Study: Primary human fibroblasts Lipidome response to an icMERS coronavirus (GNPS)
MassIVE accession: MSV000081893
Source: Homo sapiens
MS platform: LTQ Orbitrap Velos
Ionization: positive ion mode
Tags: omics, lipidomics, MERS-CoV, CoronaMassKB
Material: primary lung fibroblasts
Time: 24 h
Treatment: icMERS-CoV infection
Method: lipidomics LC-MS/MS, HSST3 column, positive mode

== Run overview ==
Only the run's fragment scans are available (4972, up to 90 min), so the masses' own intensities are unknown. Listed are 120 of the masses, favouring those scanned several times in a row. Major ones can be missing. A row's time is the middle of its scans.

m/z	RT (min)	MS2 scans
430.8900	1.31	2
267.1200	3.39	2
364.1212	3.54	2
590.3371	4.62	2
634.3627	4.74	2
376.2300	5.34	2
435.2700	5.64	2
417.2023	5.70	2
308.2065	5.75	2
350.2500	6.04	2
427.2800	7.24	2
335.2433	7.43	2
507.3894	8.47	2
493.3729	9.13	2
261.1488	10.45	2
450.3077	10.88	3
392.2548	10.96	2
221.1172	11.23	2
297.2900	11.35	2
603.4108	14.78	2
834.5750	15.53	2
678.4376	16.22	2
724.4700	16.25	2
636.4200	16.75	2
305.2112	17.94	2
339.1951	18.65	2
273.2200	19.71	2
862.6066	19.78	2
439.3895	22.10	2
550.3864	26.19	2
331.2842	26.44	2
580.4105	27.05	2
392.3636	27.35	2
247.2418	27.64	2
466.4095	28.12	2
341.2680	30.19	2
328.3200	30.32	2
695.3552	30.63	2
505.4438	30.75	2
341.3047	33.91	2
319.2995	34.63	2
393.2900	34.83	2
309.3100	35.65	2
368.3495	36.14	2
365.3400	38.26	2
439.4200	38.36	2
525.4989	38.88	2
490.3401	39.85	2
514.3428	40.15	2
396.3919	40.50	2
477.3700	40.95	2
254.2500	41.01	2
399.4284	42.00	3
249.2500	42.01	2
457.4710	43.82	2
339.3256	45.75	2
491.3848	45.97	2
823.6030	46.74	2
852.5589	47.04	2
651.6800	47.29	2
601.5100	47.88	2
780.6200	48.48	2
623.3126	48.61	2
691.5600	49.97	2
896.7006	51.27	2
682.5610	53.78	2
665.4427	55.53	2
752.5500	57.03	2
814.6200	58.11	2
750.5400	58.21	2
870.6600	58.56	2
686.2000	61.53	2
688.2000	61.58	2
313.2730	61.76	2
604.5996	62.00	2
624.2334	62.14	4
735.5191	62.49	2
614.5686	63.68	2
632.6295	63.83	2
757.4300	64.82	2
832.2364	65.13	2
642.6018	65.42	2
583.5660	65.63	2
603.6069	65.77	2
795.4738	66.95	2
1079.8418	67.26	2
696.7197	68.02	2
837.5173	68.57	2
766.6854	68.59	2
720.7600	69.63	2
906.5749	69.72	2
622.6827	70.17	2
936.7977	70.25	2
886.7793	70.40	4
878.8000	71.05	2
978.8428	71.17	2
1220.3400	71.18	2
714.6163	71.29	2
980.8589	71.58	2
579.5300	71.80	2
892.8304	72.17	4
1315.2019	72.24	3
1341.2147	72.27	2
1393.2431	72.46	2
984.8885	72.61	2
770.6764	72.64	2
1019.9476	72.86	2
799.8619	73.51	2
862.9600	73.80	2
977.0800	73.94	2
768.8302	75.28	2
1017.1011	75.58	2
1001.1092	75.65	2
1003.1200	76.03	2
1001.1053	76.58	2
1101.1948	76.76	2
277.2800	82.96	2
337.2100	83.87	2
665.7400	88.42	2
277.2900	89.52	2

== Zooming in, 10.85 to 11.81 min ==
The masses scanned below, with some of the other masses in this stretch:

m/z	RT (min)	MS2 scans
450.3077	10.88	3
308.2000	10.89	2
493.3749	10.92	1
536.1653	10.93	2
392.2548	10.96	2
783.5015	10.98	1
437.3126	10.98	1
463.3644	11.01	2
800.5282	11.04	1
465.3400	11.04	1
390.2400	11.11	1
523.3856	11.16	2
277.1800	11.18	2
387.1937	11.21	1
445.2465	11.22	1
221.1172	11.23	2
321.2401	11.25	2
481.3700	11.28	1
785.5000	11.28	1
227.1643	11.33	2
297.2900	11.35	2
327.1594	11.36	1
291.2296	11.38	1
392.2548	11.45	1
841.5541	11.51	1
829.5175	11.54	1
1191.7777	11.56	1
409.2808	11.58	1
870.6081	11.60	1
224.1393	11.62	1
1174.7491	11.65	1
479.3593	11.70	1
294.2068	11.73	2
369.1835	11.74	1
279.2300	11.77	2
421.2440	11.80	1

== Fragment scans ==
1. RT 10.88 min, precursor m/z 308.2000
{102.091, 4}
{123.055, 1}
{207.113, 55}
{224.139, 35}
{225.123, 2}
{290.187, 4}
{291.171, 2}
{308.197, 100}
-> Likely formula C16H25N3O3 ([M+H]+, ion C16H26N3O3+). (p = 0.76).
Peaks: 102.091 = C5H12NO+; 207.113 = C11H15N2O2+; 224.139 = C11H18N3O2+ (C5H8O lost); 290.187 = C16H24N3O2+ (H2O lost); 291.171 = C16H23N2O3+ (NH3 lost); 308.197 = precursor

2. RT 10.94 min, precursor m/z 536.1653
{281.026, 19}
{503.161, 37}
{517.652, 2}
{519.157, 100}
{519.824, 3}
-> Reads as siloxane background ion. A better scan would help confirm this. (p = 0.93)

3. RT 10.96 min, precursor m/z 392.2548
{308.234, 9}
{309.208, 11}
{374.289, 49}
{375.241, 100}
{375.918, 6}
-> Composition C21H34N3O4+; not identified further. A better scan would help confirm this. Some main peaks are unassigned, so the spectrum may be mixed.

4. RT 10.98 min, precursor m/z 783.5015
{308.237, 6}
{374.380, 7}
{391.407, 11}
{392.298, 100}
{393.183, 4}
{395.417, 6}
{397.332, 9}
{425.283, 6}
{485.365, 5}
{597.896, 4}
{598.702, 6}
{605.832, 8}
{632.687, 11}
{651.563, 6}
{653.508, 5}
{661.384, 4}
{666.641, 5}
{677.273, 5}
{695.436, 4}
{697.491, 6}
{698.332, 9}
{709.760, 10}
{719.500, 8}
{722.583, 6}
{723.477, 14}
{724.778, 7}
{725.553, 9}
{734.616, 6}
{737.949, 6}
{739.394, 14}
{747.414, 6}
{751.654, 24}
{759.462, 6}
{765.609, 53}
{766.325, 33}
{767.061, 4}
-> Ion formula probably C42H67N6O8+. This ion alone may not settle the call.

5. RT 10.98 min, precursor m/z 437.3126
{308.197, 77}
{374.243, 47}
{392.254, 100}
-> Ion formula probably C23H41N4O4+. (p = 0.54).
Peaks: 308.197 = C16H26N3O3+; 374.243 = C21H32N3O3+; 392.254 = C21H34N3O4+ (C2H7N lost)

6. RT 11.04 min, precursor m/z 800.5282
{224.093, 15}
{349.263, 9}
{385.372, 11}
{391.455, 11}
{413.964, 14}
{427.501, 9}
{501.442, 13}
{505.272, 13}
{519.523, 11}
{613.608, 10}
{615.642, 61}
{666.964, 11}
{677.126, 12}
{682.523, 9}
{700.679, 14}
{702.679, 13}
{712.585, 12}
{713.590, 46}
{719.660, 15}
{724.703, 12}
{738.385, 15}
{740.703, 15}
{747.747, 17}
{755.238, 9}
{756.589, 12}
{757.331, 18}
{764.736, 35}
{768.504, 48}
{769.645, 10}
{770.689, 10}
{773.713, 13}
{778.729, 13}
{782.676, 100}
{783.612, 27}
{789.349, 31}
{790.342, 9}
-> Composition C42H70N7O8+; not identified further. This ion alone may not settle the call. Some main peaks are unassigned, so the spectrum may be mixed.

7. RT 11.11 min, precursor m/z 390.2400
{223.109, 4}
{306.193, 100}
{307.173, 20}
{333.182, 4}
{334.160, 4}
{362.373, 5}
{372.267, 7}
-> Ion formula probably C21H32N3O4+. A better scan would help confirm this. (p = 0.68)

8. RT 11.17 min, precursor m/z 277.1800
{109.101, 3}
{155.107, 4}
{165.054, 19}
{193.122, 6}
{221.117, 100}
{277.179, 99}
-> Likely formula C17H24O3 ([M+H]+, ion C17H25O3+). (p = 0.82).
Peaks: 165.054 = C9H9O3+; 193.122 = C12H17O2+ (C5H8O lost); 221.117 = C13H17O3+ (C4H8 lost); 277.179 = precursor

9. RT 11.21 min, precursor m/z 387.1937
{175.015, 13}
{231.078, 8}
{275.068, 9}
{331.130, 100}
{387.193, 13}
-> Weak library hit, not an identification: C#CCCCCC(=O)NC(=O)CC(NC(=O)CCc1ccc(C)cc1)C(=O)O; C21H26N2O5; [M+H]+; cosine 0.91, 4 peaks. Formula candidates: C18H31N2O5S+, score 0.15. Neutral losses: C4H8 to 331.130.

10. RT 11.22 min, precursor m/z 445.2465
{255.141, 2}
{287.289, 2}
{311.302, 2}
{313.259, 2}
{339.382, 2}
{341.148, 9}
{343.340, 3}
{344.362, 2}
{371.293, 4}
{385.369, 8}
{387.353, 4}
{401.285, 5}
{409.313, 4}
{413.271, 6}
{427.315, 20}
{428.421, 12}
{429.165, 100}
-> Reads as siloxane background ion. A better scan would help confirm this. (p = 0.93)

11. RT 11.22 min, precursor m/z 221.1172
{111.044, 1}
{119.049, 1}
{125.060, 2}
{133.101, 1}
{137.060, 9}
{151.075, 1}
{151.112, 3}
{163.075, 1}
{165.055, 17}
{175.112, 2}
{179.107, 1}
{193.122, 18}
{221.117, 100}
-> Likely formula C13H16O3 ([M+H]+, ion C13H17O3+). (p = 0.95).
Peaks: 119.049 = C8H7O+; 125.060 = C7H9O2+ (C6H8O lost); 133.101 = C10H13+ (C3H4O3 lost); 137.060 = C8H9O2+ (C5H8O lost); 151.112 = C10H15O+ (C3H2O2 lost); 165.055 = C9H9O3+ (C4H8 lost); 175.112 = C12H15O+ (CH2O2 lost); 193.122 = C12H17O2+ (CO lost); 221.117 = precursor
Chance of each structure for C13H16O3 [M+H]+: 8-methoxy-2,2-dimethyl-3,4-dihydrochromene-6-carbaldehyde, COc1cc(C=O)cc2c1OC(C)(C)CC2 (0.05); 7-methoxy-2,2-dimethyl-3,4-dihydrochromene-6-carbaldehyde, COc1cc2c(cc1C=O)CCC(C)(C)O2 (0.04); 2-hydroxy-4-methoxy-5-(2-methylbut-3-en-2-yl)benzaldehyde, C=CC(C)(C)c1cc(C=O)c(O)cc1OC (0.03); other (0.88)

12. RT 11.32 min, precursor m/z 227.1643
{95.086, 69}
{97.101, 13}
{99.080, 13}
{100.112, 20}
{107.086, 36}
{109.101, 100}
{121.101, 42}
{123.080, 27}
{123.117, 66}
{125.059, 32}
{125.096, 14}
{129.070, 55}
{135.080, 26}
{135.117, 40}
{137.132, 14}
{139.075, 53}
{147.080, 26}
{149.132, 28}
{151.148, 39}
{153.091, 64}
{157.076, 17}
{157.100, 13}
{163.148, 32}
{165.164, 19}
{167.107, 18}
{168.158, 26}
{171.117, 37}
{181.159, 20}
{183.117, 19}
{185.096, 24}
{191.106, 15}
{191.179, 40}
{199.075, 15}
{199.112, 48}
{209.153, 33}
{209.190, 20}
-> Likely formula C13H22O3 ([M+H]+, ion C13H23O3+). (p = 0.89).
Peaks: 95.086 = C7H11+; 97.101 = C7H13+; 99.080 = C6H11O+; 107.086 = C8H11+; 109.101 = C8H13+; 121.101 = C9H13+; 123.080 = C8H11O+; 123.117 = C9H15+; 125.059 = C7H9O2+; 125.096 = C8H13O+; 129.070 = C10H9+; 135.117 = C10H15+ (C3H8O3 lost); 137.132 = C10H17+ (C3H6O3 lost); 139.075 = C8H11O2+ (C5H12O lost); 147.080 = C10H11O+; 149.132 = C11H17+ (C2H6O3 lost); 151.148 = C11H19+ (C2H4O3 lost); 153.091 = C9H13O2+ (C4H10O lost); 157.100 = C12H13+; 163.148 = C12H19+ (CH2O2 + H2O lost); 165.164 = C12H21+ (CH2O3 lost); 167.107 = C10H15O2+ (C3H8O lost); 181.159 = C12H21O+ (CH2O2 lost); 209.153 = C13H21O2+ (H2O lost)

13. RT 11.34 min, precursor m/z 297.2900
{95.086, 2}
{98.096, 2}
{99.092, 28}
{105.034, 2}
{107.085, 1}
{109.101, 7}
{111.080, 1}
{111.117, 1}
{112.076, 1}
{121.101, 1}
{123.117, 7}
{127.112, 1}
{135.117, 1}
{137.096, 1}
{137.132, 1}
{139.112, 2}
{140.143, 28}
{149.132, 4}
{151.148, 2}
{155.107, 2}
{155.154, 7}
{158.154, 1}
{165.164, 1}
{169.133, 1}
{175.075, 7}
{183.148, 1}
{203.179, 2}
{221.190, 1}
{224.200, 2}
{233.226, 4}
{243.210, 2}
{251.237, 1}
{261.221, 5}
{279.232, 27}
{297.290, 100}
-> Likely formula C18H36N2O ([M+H]+, ion C18H37N2O+). (p = 0.82).
Peaks: 95.086 = C7H11+; 98.096 = C6H12N+; 99.092 = C5H11N2+; 109.101 = C8H13+; 121.101 = C9H13+; 123.117 = C9H15+; 137.096 = C9H13O+; 137.132 = C10H17+; 139.112 = C9H15O+; 140.143 = C9H18N+; 149.132 = C11H17+; 151.148 = C11H19+; 155.154 = C9H19N2+; 169.133 = C9H17N2O+; 183.148 = C10H19N2O+; 224.200 = C14H26NO+ (C4H11N lost); 233.226 = C17H29+; 251.237 = C17H31O+ (CH6N2 lost); 297.290 = precursor
Chance of each structure for C18H36N2O [M+H]+: N-(2,2,6,6-tetramethylpiperidin-4-yl)nonanamide, CCCCCCCCC(=O)NC1CC(C)(C)NC(C)(C)C1 (0.16); CC1(C)CC(OC2CC(C)(C)NC(C)(C)C2)CC(C)(C)N1 (0.14); CC1(C)CCCC(C)(C)N1N1C(C)(C)CC(O)CC1(C)C (0.10); other (0.60)

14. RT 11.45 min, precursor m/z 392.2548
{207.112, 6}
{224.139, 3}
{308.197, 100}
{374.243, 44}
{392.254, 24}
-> Likely formula C21H33N3O4 ([M+H]+, ion C21H34N3O4+). (p = 0.99). Class: Benzene and substituted derivatives.
Peaks: 207.112 = C11H15N2O2+; 308.197 = C16H26N3O3+ (C5H8O lost); 374.243 = C21H32N3O3+ (H2O lost); 392.254 = precursor
Chance of each structure for C21H33N3O4 [M+H]+: CC(C)(C)C(=O)Nc1cc(NC(=O)C(C)(C)C)c(O)c(NC(=O)C(C)(C)C)c1 (in silico) (0.04); CC(C)CC(=O)Nc1cc(NC(=O)CC(C)C)c(O)c(NC(=O)CC(C)C)c1 (in silico) (0.04); CCCCC(=O)Nc1cc(NC(=O)CCCC)c(O)c(NC(=O)CCCC)c1 (in silico) (0.03); other (0.89)

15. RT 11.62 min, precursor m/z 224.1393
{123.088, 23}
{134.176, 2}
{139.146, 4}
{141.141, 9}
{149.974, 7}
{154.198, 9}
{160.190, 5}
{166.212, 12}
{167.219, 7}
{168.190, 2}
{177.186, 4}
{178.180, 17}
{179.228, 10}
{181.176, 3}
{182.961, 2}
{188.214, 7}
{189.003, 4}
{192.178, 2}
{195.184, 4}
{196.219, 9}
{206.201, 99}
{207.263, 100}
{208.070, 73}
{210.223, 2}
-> Composition C11H18N3O2+; not identified further. A better scan would help confirm this. Some main peaks are unassigned, so the spectrum may be mixed.

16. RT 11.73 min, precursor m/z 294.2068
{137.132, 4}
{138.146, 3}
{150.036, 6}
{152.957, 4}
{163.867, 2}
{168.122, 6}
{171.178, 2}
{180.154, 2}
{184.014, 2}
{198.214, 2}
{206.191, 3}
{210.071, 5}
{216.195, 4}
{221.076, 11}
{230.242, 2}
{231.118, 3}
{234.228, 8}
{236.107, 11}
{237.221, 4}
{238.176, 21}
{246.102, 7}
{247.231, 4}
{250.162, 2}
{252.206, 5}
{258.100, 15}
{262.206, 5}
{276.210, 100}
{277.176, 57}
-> Composition C17H28NO3+; not identified further. A better scan would help confirm this. Some main peaks are unassigned, so the spectrum may be mixed.

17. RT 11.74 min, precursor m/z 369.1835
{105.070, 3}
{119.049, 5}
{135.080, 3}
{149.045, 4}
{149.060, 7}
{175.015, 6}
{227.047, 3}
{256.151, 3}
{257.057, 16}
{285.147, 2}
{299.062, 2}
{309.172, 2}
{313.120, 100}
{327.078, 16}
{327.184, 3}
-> Ion formula probably C21H25N2O4+. A better scan would help confirm this. (p = 0.70).
Peaks: 119.049 = C8H7O+; 149.060 = C9H9O2+; 257.057 = C13H9N2O4+; 313.120 = C17H17N2O4+ (C4H8 lost)

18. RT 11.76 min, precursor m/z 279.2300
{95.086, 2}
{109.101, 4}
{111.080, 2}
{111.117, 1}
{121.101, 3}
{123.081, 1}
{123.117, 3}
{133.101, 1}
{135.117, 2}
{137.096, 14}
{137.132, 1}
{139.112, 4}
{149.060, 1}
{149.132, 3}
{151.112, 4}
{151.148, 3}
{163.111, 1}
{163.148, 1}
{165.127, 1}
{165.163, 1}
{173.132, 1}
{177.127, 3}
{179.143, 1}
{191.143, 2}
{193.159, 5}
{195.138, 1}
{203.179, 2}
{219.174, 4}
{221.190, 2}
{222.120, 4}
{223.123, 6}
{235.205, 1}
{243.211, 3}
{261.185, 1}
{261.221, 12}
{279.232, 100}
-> Composition C18H31O2+; not identified further. (p = 1.00).
Peaks: 95.086 = C7H11+; 109.101 = C8H13+; 111.080 = C7H11O+; 111.117 = C8H15+; 121.101 = C9H13+; 123.081 = C8H11O+; 123.117 = C9H15+; 133.101 = C10H13+; 135.117 = C10H15+; 137.096 = C9H13O+; 137.132 = C10H17+; 139.112 = C9H15O+; 149.132 = C11H17+; 151.112 = C10H15O+; 151.148 = C11H19+; 163.111 = C11H15O+; 163.148 = C12H19+; 165.127 = C11H17O+; 165.163 = C12H21+; 177.127 = C12H17O+; 179.143 = C12H19O+; 191.143 = C13H19O+ (C5H12O lost); 193.159 = C13H21O+ (C5H10O lost); 195.138 = C12H19O2+ (C6H12 lost); 203.179 = C15H23+ (C3H8O2 lost); 219.174 = C15H23O+ (C3H8O lost); 221.190 = C15H25O+ (C3H6O lost); 235.205 = C16H27O+ (C2H4O lost); 243.211 = C18H27+ (2 H2O lost); 261.221 = C18H29O+ (H2O lost); 279.232 = precursor

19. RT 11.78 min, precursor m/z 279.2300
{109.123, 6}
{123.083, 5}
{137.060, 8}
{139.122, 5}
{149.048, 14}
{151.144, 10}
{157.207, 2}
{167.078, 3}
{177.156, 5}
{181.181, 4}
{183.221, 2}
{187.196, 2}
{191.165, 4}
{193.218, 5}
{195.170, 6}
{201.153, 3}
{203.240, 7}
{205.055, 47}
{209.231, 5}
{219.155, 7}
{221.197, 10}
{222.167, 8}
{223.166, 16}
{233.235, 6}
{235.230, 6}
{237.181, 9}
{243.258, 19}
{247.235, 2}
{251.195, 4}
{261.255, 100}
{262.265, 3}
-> Composition C18H31O2+; not identified further. A better scan would help confirm this. Some main peaks are unassigned, so the spectrum may be mixed.

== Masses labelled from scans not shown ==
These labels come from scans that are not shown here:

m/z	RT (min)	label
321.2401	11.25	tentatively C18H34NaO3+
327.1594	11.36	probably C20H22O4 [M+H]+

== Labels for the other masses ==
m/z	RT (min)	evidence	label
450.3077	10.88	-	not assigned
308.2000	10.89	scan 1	probably C16H25N3O3 [M+H]+
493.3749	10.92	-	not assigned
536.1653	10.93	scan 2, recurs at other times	probably a siloxane background ion (perhaps background, or a peak's tail)
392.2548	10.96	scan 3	probably C21H34N3O4+ (the spectrum may be mixed)
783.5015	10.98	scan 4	tentatively C42H67N6O8+
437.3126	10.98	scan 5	tentatively C23H41N4O4+
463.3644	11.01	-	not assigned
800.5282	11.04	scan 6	probably C42H70N7O8+ (the spectrum may be mixed)
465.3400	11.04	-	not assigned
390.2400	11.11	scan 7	tentatively C21H32N3O4+
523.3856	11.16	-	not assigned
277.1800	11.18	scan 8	probably C17H24O3 [M+H]+
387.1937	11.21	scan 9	not assigned
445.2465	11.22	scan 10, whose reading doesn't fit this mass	not assigned
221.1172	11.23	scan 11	probably C13H16O3 [M+H]+
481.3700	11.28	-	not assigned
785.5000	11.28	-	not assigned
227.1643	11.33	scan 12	probably C13H22O3 [M+H]+
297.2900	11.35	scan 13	probably C18H36N2O [M+H]+
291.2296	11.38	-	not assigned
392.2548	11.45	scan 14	probably C21H33N3O4 [M+H]+
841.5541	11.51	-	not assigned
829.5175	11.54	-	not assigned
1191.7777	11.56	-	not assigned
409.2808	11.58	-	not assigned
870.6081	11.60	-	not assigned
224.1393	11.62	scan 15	probably C11H18N3O2+ (the spectrum may be mixed)
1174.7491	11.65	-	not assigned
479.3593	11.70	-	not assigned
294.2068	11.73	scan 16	probably C17H28NO3+ (the spectrum may be mixed)
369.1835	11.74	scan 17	tentatively C21H25N2O4+
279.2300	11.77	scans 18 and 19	C18H31O2+
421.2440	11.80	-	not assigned